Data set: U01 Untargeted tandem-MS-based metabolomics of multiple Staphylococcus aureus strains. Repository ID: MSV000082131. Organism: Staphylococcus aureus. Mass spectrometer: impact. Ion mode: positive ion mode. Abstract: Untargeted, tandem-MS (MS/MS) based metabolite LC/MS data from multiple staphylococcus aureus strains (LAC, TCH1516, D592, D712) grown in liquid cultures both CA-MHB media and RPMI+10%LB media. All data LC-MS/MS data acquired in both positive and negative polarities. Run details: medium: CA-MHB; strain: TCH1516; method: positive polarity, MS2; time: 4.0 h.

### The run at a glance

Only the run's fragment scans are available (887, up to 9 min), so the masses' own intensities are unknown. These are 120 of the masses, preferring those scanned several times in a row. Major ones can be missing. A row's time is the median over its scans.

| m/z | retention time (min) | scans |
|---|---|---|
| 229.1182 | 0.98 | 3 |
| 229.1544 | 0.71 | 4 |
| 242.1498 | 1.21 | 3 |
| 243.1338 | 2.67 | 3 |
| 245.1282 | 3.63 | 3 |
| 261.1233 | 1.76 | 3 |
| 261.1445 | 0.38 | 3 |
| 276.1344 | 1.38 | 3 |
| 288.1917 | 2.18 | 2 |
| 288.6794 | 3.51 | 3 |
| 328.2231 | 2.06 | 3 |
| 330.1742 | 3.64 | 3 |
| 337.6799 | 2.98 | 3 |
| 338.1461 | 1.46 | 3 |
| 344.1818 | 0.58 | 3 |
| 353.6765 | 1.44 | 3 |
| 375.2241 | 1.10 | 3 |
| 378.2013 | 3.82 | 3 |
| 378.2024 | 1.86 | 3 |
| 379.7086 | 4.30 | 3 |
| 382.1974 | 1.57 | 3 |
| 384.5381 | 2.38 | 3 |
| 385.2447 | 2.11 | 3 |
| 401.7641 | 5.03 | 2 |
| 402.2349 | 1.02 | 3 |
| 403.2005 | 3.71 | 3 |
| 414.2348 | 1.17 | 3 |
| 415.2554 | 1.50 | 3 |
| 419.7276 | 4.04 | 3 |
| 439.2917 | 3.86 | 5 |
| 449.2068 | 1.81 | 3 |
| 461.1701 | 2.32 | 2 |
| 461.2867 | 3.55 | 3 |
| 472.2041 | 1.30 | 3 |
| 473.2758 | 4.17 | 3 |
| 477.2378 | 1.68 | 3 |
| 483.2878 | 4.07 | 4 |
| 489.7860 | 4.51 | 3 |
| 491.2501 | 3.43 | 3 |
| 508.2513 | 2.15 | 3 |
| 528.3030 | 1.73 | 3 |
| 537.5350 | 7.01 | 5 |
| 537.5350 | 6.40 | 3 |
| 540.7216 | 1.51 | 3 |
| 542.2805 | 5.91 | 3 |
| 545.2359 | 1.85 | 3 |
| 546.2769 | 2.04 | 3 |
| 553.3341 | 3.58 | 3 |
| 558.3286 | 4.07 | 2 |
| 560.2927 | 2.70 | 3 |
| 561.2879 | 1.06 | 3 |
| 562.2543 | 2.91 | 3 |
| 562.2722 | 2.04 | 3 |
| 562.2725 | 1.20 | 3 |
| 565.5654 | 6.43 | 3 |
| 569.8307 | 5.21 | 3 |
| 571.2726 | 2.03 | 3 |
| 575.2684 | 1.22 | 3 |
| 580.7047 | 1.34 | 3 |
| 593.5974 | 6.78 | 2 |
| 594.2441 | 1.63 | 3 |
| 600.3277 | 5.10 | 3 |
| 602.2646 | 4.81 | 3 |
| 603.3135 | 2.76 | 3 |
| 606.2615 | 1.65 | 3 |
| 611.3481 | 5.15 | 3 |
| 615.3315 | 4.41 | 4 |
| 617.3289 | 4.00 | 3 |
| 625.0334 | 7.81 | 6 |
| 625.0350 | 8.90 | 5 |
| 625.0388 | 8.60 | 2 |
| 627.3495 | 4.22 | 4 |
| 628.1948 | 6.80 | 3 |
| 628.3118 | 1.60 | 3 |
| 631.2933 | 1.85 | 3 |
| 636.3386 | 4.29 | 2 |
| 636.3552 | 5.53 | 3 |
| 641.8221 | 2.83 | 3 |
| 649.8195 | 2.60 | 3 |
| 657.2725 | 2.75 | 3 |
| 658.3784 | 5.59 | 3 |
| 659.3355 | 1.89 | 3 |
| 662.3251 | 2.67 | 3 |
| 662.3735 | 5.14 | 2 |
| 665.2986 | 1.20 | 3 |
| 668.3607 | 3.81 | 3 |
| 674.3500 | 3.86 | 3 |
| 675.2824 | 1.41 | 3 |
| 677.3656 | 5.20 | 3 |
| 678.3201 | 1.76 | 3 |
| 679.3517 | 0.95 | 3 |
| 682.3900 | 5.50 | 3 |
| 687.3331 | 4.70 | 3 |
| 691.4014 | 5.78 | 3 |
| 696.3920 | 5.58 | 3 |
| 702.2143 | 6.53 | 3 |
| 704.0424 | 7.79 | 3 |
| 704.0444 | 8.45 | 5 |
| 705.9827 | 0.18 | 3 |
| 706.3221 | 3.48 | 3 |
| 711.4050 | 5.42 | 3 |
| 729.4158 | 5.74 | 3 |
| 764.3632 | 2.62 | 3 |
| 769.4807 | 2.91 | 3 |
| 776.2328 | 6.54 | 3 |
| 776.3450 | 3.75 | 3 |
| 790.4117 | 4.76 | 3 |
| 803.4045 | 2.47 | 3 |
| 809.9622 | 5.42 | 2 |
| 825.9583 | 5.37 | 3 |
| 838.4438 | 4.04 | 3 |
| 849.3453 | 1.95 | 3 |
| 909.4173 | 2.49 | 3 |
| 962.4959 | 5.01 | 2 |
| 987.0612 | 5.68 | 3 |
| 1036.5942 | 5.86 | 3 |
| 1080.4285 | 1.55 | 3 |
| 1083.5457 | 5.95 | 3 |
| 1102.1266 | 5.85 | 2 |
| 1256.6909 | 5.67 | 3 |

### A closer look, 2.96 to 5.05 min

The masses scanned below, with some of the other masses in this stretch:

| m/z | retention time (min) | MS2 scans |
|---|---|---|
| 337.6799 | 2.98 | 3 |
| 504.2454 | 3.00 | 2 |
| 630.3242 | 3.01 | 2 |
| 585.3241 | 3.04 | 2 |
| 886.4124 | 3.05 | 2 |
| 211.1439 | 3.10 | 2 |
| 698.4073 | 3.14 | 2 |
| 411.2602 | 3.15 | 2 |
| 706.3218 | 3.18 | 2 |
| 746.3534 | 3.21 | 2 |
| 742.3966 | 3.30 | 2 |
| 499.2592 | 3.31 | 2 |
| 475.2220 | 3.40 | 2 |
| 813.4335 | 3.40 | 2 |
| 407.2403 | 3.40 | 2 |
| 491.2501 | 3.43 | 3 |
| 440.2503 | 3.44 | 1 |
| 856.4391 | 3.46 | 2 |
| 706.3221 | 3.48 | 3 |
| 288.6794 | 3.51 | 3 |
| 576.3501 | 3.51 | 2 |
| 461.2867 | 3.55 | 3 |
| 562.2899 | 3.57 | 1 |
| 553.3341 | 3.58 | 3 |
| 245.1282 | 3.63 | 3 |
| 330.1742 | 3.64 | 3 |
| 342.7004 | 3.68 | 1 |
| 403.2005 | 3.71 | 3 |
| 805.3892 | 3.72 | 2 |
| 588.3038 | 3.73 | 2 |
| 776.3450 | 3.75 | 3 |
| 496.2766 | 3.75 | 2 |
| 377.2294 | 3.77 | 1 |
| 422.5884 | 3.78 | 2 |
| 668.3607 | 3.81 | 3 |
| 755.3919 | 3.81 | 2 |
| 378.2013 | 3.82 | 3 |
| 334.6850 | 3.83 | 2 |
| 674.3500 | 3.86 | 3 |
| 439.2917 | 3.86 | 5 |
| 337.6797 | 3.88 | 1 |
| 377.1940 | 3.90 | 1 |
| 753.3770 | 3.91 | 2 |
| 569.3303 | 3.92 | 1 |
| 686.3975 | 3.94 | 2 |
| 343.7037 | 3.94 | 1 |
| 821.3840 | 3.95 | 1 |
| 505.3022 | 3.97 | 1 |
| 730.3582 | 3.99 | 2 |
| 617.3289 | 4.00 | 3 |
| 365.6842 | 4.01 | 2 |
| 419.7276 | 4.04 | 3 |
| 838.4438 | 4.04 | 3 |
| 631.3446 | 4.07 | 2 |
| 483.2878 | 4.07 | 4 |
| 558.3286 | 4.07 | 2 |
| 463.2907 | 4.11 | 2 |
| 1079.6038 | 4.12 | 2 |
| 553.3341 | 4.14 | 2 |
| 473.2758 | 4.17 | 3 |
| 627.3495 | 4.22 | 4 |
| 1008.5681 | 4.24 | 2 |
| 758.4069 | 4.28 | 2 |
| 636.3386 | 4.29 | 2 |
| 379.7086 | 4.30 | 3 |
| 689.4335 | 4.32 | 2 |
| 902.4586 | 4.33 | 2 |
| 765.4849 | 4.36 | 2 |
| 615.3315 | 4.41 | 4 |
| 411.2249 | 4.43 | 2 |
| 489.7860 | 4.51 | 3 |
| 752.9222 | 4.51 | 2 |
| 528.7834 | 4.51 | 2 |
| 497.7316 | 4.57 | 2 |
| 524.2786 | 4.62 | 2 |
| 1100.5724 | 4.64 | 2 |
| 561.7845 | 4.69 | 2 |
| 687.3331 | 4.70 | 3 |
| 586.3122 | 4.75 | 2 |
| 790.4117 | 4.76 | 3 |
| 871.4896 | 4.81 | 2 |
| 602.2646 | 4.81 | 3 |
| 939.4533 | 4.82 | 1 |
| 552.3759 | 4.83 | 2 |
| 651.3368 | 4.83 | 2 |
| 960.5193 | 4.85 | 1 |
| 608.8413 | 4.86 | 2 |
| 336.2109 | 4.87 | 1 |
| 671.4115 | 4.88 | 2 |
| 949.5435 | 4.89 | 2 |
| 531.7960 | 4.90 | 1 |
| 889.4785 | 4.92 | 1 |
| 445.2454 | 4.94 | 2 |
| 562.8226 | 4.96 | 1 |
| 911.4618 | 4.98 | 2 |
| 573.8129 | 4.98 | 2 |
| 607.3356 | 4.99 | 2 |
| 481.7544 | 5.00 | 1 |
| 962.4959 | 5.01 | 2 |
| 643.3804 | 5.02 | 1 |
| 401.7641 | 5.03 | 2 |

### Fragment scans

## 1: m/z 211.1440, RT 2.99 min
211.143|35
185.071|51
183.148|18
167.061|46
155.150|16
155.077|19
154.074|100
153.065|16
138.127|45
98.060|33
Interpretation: Tentatively Cyclo(proline-leucine), CC(C)CC1NC(=O)C2CCCN2C1=O or a related isomer (C11H18N2O2, [M+H]+). (p = 0.60). Class: Carboxylic acids and derivatives.
Ranked candidates for C11H18N2O2 [M+H]+: 0.44 Cyclo(proline-leucine), CC(C)CC1NC(=O)C2CCCN2C1=O; 0.56 none of these
Peak assignments: 211.143 C11H19N2O2+ (precursor); 183.148 C10H19N2O+ (CO lost); 153.065 C7H9N2O2+ (C4H10 lost); 138.127 C9H16N+ (C2H3NO2 lost); 98.060 C5H8NO+ (C6H11NO lost)

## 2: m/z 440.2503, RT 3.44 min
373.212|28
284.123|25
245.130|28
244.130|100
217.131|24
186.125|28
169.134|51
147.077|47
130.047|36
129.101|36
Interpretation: Likely formula C20H33N5O6 ([M+H]+, ion C20H34N5O6+). This scan alone may not settle the call. (p = 0.90).
Ranked candidates for C20H33N5O6 [M+H]+: 0.13 CC(C)C(NC(=O)C1CCCN1)C(=O)N1CCCC1C(=O)NC(CCC(N)=O)C(=O)O (in silico); 0.87 none of these
Peak assignments: 284.123 C12H18N3O5+ (C8H16N2O lost); 186.125 C13H16N+; 169.134 C9H17N2O+; 147.077 C5H11N2O3+; 129.101 C6H13N2O+

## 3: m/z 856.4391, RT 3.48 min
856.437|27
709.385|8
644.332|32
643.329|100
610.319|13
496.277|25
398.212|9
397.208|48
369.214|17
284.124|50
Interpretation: Likely formula C37H61N9O14 ([M+H]+, ion C37H62N9O14+). (p = 0.85). Class: Carboxylic acids and derivatives.
Ranked candidates for C37H61N9O14 [M+H]+: 0.07 CCC(C)C(NC(=O)C(CCC(=O)O)NC(=O)CNC(=O)C1CCCN1C(=O)C(NC(=O)C(N)CC(N)=O)C(C)C)C(=O)NC(C(=O)NC(CCC(=O)O)C(=O)O)C(C)C (in silico); 0.04 CC(C)CC(NC(=O)C(CCC(=O)O)NC(=O)CNC(=O)C1CCCN1C(=O)C(NC(=O)C(N)CC(N)=O)C(C)C)C(=O)NC(C(=O)NC(CCC(=O)O)C(=O)O)C(C)C (in silico); 0.89 none of these

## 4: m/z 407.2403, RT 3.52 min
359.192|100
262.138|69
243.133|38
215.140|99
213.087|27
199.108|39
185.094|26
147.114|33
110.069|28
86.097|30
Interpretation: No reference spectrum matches. Formula: undetermined. Fragments with one fitting formula: 86.097 C5H12N+.

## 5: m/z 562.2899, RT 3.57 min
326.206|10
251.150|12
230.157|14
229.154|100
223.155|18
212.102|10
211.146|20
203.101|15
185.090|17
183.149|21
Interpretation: Likely formula C24H43N5O8S ([M+H]+, ion C24H44N5O8S+). This scan alone may not settle the call. (p = 0.86).
Peak assignments: 326.206 C16H28N3O4+; 251.150 C12H19N4O2+; 229.154 C11H21N2O3+; 212.102 C9H14N3O3+; 211.146 C16H19+; 203.101 C8H15N2O4+; 185.090 C8H13N2O3+; 183.149 C10H19N2O+

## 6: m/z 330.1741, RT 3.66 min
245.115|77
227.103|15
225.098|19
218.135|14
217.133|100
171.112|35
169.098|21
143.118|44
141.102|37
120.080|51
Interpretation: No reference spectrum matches. Formula: undetermined.

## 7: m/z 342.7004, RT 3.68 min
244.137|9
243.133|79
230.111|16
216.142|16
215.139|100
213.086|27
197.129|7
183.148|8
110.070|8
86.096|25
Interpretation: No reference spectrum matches. Formula: undetermined. Fragments with one fitting formula: 86.096 C5H12N+.

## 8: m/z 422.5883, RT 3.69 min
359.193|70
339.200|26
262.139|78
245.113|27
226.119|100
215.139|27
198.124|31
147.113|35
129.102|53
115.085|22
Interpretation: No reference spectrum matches. Formula: undetermined. Fragments with one fitting formula: 115.085 C5H11N2O+.

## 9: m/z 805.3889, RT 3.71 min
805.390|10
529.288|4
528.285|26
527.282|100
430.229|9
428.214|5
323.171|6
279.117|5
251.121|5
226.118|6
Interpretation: Likely formula C37H56N8O10S ([M+H]+, ion C37H57N8O10S+). (p = 0.86).
Ranked candidates for C37H56N8O10S [M+H]+: 0.21 CSCCC(N)C(=O)NC(Cc1ccccc1)C(=O)N1CCCC1C(=O)N1CCCC1C(=O)NC(CCC(N)=O)C(=O)NC(CO)C(=O)NC(C(=O)O)C(C)C (in silico); 0.79 none of these
Peak assignments: 805.390 C37H57N8O10S+ (precursor); 226.118 C10H16N3O3+

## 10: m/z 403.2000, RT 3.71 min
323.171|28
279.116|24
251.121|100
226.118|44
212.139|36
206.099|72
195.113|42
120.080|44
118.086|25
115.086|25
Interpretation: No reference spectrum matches. Ranked ion formulas (unconfirmed): C17H31N4O5S+, score 0.09. Fragments with one fitting formula: 118.086 C5H12NO2+, 115.086 C5H11N2O+.

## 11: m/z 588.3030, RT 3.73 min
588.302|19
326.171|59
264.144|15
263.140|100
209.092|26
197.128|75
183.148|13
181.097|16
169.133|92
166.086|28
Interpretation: Likely CC(C)C(NC(=O)C1CCCN1)C(=O)NC(CCC(=O)O)C(=O)N1CCCC1C(=O)NC(Cc1ccccc1)C(=O)O or a close isomer (C29H41N5O8, [M+H]+). (p = 0.79). Class: Polypeptides.
Peak assignments: 588.302 C29H42N5O8+ (precursor); 209.092 C10H13N2O3+; 197.128 C10H17N2O2+; 183.148 C10H19N2O+; 181.097 C9H13N2O2+; 169.133 C9H17N2O+; 166.086 C9H12NO2+

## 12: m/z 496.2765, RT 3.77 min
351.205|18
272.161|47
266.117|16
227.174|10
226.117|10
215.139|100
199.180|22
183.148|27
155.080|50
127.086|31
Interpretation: Likely formula C23H37N5O7 ([M+H]+, ion C23H38N5O7+). This scan alone may not settle the call. (p = 0.92).
Ranked candidates for C23H37N5O7 [M+H]+: 0.13 CCC(C)C(NC(=O)C1CCCN1C(=O)CNC(=O)C1CCC(=O)N1)C(=O)NC(C(=O)O)C(C)C (in silico); 0.03 CC(C)CC(NC(=O)C1CCCN1C(=O)CNC(=O)C1CCC(=O)N1)C(=O)NC(C(=O)O)C(C)C (in silico); 0.84 none of these
Peak assignments: 351.205 C22H27N2O2+; 266.117 C17H16NO2+; 227.174 C12H23N2O2+; 226.117 C10H16N3O3+; 215.139 C10H19N2O3+; 199.180 C11H23N2O+; 183.148 C10H19N2O+; 155.080 C7H11N2O2+; 127.086 C6H11N2O+

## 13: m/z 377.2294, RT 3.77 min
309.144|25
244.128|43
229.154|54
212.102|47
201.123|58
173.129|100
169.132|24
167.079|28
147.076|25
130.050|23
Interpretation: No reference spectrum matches. Formula: undetermined.

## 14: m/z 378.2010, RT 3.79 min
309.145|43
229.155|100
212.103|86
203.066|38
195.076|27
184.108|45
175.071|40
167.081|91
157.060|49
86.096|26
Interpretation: Probably not a sample metabolite as such: magnesium adduct ion, MgC18H30N2O5+. (p = 0.60)

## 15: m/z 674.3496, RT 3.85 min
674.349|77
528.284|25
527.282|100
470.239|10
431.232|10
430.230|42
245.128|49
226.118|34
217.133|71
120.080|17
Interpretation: Likely CC(C)C(NC(=O)C(CO)NC(=O)C(CCC(N)=O)NC(=O)C1CCCN1C(=O)C1CCCN1C(=O)C(N)Cc1ccccc1)C(=O)O or a close isomer (C32H47N7O9, [M+H]+). (p = 0.74).
Peak assignments: 674.349 C32H48N7O9+ (precursor); 245.128 C14H17N2O2+; 226.118 C10H16N3O3+; 217.133 C13H17N2O+; 120.080 C8H10N+

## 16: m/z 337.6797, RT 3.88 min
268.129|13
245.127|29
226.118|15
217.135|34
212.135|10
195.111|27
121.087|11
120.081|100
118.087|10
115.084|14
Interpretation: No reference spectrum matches. Formula: undetermined. Fragments with one fitting formula: 120.081 C8H10N+, 118.087 C5H12NO2+.

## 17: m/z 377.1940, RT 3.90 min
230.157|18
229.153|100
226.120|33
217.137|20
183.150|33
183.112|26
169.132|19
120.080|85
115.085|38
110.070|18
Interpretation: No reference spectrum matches. Formula: undetermined. Fragments with one fitting formula: 120.080 C8H10N+, 115.085 C5H11N2O+.

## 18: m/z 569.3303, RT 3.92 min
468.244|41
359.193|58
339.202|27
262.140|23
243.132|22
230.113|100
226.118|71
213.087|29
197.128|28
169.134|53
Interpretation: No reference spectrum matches. Formula: undetermined.

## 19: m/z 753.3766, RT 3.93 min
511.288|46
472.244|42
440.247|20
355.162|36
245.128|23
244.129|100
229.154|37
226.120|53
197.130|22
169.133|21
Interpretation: Likely formula C33H52N8O12 ([M+H]+, ion C33H53N8O12+). This scan alone may not settle the call. (p = 0.74).
Peak assignments: 245.128 C14H17N2O2+; 229.154 C11H21N2O3+; 169.133 C9H17N2O+

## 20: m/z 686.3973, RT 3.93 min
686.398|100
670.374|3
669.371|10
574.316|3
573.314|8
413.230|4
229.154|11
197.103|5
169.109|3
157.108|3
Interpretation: Tentatively CCC(C)C(NC(=O)C1CCCN1C(=O)C(Cc1ccccc1)NC(=O)C1CCCN1C(=O)CNC(=O)C(N)CCCNC(=N)N)C(=O)O or a related isomer (C33H51N9O7, [M+H]+). (p = 0.64).
Peak assignments: 686.398 C33H52N9O7+ (precursor); 669.371 C33H49N8O7+ (NH3 lost); 229.154 C11H21N2O3+; 197.103 C8H13N4O2+; 157.108 C6H13N4O+

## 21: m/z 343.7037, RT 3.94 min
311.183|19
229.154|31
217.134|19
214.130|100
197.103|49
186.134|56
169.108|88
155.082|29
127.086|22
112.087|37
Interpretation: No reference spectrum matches. Formula: undetermined.

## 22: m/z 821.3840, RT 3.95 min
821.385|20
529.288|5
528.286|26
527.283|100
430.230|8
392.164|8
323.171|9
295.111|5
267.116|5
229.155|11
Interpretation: Likely formula C37H56N8O11S ([M+H]+, ion C37H57N8O11S+). (p = 0.78).
Ranked candidates for C37H56N8O11S [M+H]+: 0.14 CC(C)C(NC(=O)C(CO)NC(=O)C(CCC(N)=O)NC(=O)C1CCCN1C(=O)C1CCCN1C(=O)C(Cc1ccccc1)NC(=O)C(N)CCS(C)=O)C(=O)O (in silico); 0.86 none of these
Peak assignments: 821.385 C37H57N8O11S+ (precursor); 229.155 C11H21N2O3+

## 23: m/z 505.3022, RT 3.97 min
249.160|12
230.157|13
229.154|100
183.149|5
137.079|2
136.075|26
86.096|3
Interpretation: Tentatively CCC(C)C(NC(=O)C1CCCN1C(=O)C(NC(=O)C(N)Cc1ccc(O)cc1)C(C)CC)C(=O)O or a related isomer (C26H40N4O6, [M+H]+). (p = 0.53). Class: Polypeptides.
Ranked candidates for C26H40N4O6 [M+H]+: 0.38 CCC(C)C(NC(=O)C1CCCN1C(=O)C(NC(=O)C(N)Cc1ccc(O)cc1)C(C)CC)C(=O)O; 0.03 CCC(C)C(NC(=O)C1CCCN1C(=O)C(CC(C)C)NC(=O)C(N)Cc1ccc(O)cc1)C(=O)O (in silico); 0.03 CCC(C)C(NC(=O)C(N)Cc1ccc(O)cc1)C(=O)N1CCCC1C(=O)NC(CC(C)C)C(=O)O (in silico); 0.56 none of these
Peak assignments: 249.160 C14H21N2O2+; 229.154 C11H21N2O3+; 183.149 C10H19N2O+; 136.075 C8H10NO+

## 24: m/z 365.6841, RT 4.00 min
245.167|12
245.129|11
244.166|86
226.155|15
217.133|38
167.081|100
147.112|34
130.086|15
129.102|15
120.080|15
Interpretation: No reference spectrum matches. Formula: undetermined. Fragments with one fitting formula: 120.080 C8H10N+.

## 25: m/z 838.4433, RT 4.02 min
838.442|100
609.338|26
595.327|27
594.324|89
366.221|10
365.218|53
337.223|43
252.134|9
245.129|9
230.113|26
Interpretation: Tentatively CCC(C)C(NC(=O)C1CCCN1C(=O)CNC(=O)C1CCCN1C(=O)C(Cc1ccccc1)NC(=O)C1CCCN1)C(=O)N1CCCC1C(=O)NC(CC(N)=O)C(=O)O or a related isomer (C41H59N9O10, [M+H]+). (p = 0.52). Class: Peptidomimetics.
Peak assignments: 838.442 C41H60N9O10+ (precursor); 252.134 C12H18N3O3+

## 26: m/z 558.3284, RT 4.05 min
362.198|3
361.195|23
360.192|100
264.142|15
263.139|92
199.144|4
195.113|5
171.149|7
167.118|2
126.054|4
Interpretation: Likely CC(C)C(N)C(=O)NC(C(=O)N1CCCC1C(=O)N1CCCC1C(=O)NC(Cc1ccccc1)C(=O)O)C(C)C or a close isomer (C29H43N5O6, [M+H]+). (p = 0.78). Class: Polypeptides.
Peak assignments: 360.192 C19H26N3O4+ (C10H18N2O2 lost); 263.139 C14H19N2O3+; 199.144 C10H19N2O2+; 195.113 C10H15N2O2+; 171.149 C9H19N2O+

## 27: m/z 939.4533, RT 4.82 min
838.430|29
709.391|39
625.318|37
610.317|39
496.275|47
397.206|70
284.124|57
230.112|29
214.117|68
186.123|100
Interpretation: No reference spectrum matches. Formula: undetermined.

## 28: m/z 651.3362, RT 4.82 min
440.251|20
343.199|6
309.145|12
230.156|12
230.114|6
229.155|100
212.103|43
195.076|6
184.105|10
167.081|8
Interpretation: Likely formula C30H46N6O10 ([M+H]+, ion C30H47N6O10+). This scan alone may not settle the call. (p = 0.88).
Peak assignments: 229.155 C11H21N2O3+; 212.103 C9H14N3O3+; 195.076 C9H11N2O3+; 167.081 C8H11N2O2+

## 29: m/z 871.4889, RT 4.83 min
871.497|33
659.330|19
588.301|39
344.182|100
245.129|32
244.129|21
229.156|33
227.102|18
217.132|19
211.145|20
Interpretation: Likely formula C43H66N8O11 ([M+H]+, ion C43H67N8O11+). This scan alone may not settle the call. (p = 0.70).
Peak assignments: 871.497 C43H67N8O11+ (precursor); 217.132 C13H17N2O+; 211.145 C16H19+

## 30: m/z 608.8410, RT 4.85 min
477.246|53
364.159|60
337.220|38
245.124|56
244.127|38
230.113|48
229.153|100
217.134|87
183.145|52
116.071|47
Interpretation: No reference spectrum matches. Formula: undetermined. Fragments with one fitting formula: 116.071 C5H10NO2+.

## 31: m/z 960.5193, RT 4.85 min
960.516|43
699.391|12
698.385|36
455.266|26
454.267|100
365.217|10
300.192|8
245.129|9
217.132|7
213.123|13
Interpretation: Likely formula C49H69N9O11 ([M+H]+, ion C49H70N9O11+). (p = 0.86).
Peak assignments: 960.516 C49H70N9O11+ (precursor); 217.132 C13H17N2O+; 213.123 C10H17N2O3+

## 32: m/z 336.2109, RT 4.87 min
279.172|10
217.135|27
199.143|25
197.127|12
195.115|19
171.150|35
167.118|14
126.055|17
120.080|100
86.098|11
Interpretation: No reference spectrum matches. Formula: undetermined. Fragments with one fitting formula: 167.118 C9H15N2O+, 120.080 C8H10N+.

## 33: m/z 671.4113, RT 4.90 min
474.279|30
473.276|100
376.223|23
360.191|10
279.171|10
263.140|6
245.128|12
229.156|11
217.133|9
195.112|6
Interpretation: Tentatively CC(C)CC(NC(=O)C(Cc1ccccc1)NC(=O)C1CCCN1C(=O)C1CCCN1C(=O)C(NC(=O)C(N)C(C)C)C(C)C)C(=O)O or a related isomer (C35H54N6O7, [M+H]+). (p = 0.57).
Peak assignments: 473.276 C25H37N4O5+ (C10H18N2O2 lost); 245.128 C14H17N2O2+; 217.133 C13H17N2O+; 195.112 C10H15N2O2+

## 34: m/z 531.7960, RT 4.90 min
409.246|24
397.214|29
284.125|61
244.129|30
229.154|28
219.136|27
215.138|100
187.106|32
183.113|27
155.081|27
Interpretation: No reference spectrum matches. Formula: undetermined.

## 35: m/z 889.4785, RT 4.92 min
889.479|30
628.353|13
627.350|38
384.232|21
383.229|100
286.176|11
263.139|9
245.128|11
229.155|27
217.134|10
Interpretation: Tentatively CCC(C)C(NC(=O)C1CCCN1C(=O)CNC(=O)C1CCCN1C(=O)C(Cc1ccccc1)NC(=O)C1CCCN1C(=O)C(Cc1ccc(O)cc1)NC(=O)C(N)C(C)C)C(=O)O or a related isomer (C46H64N8O10, [M+H]+). (p = 0.51). Class: Carboxylic acids and derivatives.
Ranked candidates for C46H64N8O10 [M+H]+: 0.38 CCC(C)C(NC(=O)C1CCCN1C(=O)CNC(=O)C1CCCN1C(=O)C(Cc1ccccc1)NC(=O)C1CCCN1C(=O)C(Cc1ccc(O)cc1)NC(=O)C(N)C(C)C)C(=O)O; 0.62 none of these
Peak assignments: 889.479 C46H65N8O10+ (precursor); 263.139 C14H19N2O3+; 229.155 C11H21N2O3+; 217.134 C13H17N2O+

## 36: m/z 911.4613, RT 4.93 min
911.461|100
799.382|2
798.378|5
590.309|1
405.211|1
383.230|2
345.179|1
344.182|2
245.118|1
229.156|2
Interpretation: Appears at about the same time as scan 35, and together they fit one molecule, C46H64N8O10, as [M+H]+ there and [M+Na]+ here. Tentatively CCC(C)C(NC(=O)C1CCCN1C(=O)CNC(=O)C1CCCN1C(=O)C(Cc1ccccc1)NC(=O)C1CCCN1C(=O)C(Cc1ccc(O)cc1)NC(=O)C(N)C(C)C)C(=O)O or a related isomer (C46H64N8O10, [M+Na]+). Another ion of the same compound would help confirm this. (p = 0.51)

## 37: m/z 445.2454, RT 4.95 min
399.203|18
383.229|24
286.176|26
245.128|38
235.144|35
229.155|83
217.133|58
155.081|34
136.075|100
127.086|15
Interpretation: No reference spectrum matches. Formula: undetermined. Mass differences fit C2H6O to 399.203.

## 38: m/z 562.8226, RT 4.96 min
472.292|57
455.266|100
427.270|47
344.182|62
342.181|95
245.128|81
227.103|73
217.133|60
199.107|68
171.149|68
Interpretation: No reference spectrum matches. Formula: undetermined.

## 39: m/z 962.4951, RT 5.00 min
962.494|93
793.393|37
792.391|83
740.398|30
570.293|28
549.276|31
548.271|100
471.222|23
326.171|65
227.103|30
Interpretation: Likely formula C48H67N9O12 ([M+H]+, ion C48H68N9O12+). (p = 0.85).
Ranked candidates for C48H67N9O12 [M+H]+: 0.14 CC(NC(=O)C(N)C(C)C)C(=O)N1CCCC1C(=O)NC(Cc1ccccc1)C(=O)N1CCCC1C(=O)NC(CCC(=O)O)C(=O)NC(C(=O)NC(Cc1ccccc1)C(=O)NCC(=O)O)C(C)C (in silico); 0.86 none of these

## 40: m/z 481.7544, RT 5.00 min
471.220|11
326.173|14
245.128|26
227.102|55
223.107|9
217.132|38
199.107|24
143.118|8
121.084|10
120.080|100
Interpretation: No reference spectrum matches. Formula: undetermined. Fragments with one fitting formula: 143.118 C7H15N2O+, 120.080 C8H10N+.

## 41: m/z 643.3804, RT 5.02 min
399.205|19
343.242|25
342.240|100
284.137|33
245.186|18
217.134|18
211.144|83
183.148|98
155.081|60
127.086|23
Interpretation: Likely formula C33H50N6O7 ([M+H]+, ion C33H51N6O7+). (p = 0.84). Class: Polypeptides.
Ranked candidates for C33H50N6O7 [M+H]+: 0.09 CCC(C)C(NC(=O)C(NC(=O)C1CCCN1C(=O)C(Cc1ccccc1)NC(=O)C1CCCN1C(=O)CN)C(C)CC)C(=O)O; 0.03 CCC(C)C(NC(=O)C1CCCN1C(=O)C(Cc1ccccc1)NC(=O)C1CCCN1C(=O)CN)C(=O)NC(CC(C)C)C(=O)O; 0.88 none of these
Peak assignments: 284.137 C16H18N3O2+; 245.186 C12H25N2O3+; 217.134 C13H17N2O+; 211.144 C11H19N2O2+; 183.148 C10H19N2O+; 155.081 C7H11N2O2+; 127.086 C6H11N2O+

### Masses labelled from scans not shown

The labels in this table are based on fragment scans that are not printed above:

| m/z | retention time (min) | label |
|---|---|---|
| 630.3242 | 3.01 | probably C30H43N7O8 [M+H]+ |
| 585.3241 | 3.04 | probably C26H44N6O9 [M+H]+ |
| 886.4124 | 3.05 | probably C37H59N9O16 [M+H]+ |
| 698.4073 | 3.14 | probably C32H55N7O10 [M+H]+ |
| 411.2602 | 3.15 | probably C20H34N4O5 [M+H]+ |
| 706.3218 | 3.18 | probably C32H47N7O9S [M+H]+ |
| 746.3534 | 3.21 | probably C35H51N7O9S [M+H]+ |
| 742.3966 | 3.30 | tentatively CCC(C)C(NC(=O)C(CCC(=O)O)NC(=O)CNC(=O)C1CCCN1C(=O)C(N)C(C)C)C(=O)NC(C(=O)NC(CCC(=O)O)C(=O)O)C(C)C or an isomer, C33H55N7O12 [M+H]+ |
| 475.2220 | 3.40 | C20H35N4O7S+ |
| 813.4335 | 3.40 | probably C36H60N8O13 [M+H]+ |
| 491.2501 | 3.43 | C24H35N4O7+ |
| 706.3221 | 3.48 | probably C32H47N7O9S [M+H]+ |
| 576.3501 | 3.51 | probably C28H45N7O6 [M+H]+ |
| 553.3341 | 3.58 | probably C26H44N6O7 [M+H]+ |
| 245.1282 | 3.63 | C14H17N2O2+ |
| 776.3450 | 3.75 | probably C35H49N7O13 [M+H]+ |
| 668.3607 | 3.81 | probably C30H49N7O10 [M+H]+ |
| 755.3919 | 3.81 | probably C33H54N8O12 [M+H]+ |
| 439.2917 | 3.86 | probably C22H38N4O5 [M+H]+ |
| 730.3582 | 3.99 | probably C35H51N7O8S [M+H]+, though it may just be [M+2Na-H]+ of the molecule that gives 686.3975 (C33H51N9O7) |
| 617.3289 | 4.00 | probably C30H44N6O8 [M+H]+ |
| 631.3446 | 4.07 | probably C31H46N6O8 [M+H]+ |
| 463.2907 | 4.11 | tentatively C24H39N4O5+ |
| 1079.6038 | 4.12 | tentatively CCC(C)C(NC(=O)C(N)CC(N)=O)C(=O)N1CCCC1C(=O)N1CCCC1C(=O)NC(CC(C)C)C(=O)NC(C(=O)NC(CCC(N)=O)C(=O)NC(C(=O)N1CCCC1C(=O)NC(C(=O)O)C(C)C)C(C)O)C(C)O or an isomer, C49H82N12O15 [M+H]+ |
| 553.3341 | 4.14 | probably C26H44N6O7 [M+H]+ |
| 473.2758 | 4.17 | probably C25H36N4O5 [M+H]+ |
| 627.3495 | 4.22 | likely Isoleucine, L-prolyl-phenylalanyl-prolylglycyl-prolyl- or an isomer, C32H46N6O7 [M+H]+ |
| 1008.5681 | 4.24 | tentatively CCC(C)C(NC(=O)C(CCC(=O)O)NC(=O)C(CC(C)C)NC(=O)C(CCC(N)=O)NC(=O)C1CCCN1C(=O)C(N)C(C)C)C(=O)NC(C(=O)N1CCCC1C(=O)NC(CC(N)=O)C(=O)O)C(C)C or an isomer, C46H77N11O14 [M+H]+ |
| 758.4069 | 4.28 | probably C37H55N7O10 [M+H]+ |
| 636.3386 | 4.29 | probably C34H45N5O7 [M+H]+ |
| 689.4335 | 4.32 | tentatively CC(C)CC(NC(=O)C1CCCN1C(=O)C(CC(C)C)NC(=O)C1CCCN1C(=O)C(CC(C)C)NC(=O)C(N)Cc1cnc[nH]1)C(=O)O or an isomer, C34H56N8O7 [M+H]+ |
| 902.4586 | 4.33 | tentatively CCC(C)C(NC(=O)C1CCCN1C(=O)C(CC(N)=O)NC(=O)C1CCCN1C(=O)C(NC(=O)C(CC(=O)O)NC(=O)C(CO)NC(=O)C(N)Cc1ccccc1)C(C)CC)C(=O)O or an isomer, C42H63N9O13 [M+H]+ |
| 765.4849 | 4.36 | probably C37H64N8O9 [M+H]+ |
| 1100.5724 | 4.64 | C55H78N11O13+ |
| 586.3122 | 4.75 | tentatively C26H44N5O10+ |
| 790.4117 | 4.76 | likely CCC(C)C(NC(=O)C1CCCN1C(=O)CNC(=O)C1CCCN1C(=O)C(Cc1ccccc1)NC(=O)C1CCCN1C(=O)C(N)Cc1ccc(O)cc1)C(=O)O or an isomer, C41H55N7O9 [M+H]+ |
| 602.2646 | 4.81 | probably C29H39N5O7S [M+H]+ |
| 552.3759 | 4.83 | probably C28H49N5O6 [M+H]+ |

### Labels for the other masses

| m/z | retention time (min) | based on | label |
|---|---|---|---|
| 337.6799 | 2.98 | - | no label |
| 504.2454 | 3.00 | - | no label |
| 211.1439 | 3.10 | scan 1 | tentatively Cyclo(proline-leucine) or an isomer, C11H18N2O2 [M+H]+ |
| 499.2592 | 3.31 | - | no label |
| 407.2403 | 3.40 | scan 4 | no label |
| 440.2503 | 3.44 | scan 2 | probably C20H33N5O6 [M+H]+ |
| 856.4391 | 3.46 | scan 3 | probably C37H61N9O14 [M+H]+ |
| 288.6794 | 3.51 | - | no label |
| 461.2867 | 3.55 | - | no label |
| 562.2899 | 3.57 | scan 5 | probably C24H43N5O8S [M+H]+ |
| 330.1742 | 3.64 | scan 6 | no label |
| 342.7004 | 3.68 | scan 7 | no label |
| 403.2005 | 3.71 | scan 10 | no label |
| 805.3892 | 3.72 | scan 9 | probably C37H56N8O10S [M+H]+ |
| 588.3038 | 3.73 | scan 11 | likely CC(C)C(NC(=O)C1CCCN1)C(=O)NC(CCC(=O)O)C(=O)N1CCCC1C(=O)NC(Cc1ccccc1)C(=O)O or an isomer, C29H41N5O8 [M+H]+ |
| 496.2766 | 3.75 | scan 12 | probably C23H37N5O7 [M+H]+ |
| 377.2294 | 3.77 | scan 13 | no label |
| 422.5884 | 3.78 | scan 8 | no label |
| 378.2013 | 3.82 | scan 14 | probably a magnesium adduct ion |
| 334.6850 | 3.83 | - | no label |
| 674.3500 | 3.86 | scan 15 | likely CC(C)C(NC(=O)C(CO)NC(=O)C(CCC(N)=O)NC(=O)C1CCCN1C(=O)C1CCCN1C(=O)C(N)Cc1ccccc1)C(=O)O or an isomer, C32H47N7O9 [M+H]+ |
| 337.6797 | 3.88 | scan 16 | no label |
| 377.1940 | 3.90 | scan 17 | no label |
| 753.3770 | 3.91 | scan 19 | probably C33H52N8O12 [M+H]+ |
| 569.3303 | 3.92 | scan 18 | no label |
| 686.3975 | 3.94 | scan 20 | tentatively CCC(C)C(NC(=O)C1CCCN1C(=O)C(Cc1ccccc1)NC(=O)C1CCCN1C(=O)CNC(=O)C(N)CCCNC(=N)N)C(=O)O or an isomer, C33H51N9O7 [M+H]+ |
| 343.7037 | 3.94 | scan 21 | no label |
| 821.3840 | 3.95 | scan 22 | probably C37H56N8O11S [M+H]+ |
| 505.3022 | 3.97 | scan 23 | tentatively CCC(C)C(NC(=O)C1CCCN1C(=O)C(NC(=O)C(N)Cc1ccc(O)cc1)C(C)CC)C(=O)O or an isomer, C26H40N4O6 [M+H]+ |
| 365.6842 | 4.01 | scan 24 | no label |
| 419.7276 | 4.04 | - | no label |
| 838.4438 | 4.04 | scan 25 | tentatively CCC(C)C(NC(=O)C1CCCN1C(=O)CNC(=O)C1CCCN1C(=O)C(Cc1ccccc1)NC(=O)C1CCCN1)C(=O)N1CCCC1C(=O)NC(CC(N)=O)C(=O)O or an isomer, C41H59N9O10 [M+H]+ |
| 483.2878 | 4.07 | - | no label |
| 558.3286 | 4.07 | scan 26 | likely CC(C)C(N)C(=O)NC(C(=O)N1CCCC1C(=O)N1CCCC1C(=O)NC(Cc1ccccc1)C(=O)O)C(C)C or an isomer, C29H43N5O6 [M+H]+ |
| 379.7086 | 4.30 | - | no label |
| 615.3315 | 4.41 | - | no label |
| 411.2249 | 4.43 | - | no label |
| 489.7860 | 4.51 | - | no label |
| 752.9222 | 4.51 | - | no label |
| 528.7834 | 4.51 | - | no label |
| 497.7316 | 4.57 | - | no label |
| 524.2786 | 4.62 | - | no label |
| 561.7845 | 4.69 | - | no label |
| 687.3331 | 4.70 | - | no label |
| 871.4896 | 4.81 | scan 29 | probably C43H66N8O11 [M+H]+ |
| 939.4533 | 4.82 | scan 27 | no label |
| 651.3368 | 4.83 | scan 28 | probably C30H46N6O10 [M+H]+ |
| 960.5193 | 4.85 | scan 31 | probably C49H69N9O11 [M+H]+ |
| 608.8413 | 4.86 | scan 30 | no label |
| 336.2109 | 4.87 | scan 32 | no label |
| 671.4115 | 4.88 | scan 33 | tentatively CC(C)CC(NC(=O)C(Cc1ccccc1)NC(=O)C1CCCN1C(=O)C1CCCN1C(=O)C(NC(=O)C(N)C(C)C)C(C)C)C(=O)O or an isomer, C35H54N6O7 [M+H]+ |
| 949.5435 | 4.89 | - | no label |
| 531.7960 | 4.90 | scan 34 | no label |
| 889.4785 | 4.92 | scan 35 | tentatively CCC(C)C(NC(=O)C1CCCN1C(=O)CNC(=O)C1CCCN1C(=O)C(Cc1ccccc1)NC(=O)C1CCCN1C(=O)C(Cc1ccc(O)cc1)NC(=O)C(N)C(C)C)C(=O)O or an isomer, C46H64N8O10 [M+H]+ |
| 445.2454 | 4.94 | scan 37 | no label |
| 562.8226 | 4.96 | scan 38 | no label |
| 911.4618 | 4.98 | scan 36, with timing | probably [M+Na]+ of the molecule that gives 889.4785 (C46H64N8O10) |
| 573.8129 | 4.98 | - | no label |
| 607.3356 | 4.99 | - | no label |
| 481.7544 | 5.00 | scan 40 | no label |
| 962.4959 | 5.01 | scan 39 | probably C48H67N9O12 [M+H]+ |
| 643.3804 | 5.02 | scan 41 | probably C33H50N6O7 [M+H]+ |
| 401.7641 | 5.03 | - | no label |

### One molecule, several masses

- At 4.92 min, 2 masses probably come from one molecule, tentatively CCC(C)C(NC(=O)C1CCCN1C(=O)CNC(=O)C1CCCN1C(=O)C(Cc1ccccc1)NC(=O)C1CCCN1C(=O)C(Cc1ccc(O)cc1)NC(=O)C(N)C(C)C)C(=O)O or an isomer (C46H64N8O10): 889.4785 [M+H]+ and 911.4618 [M+Na]+.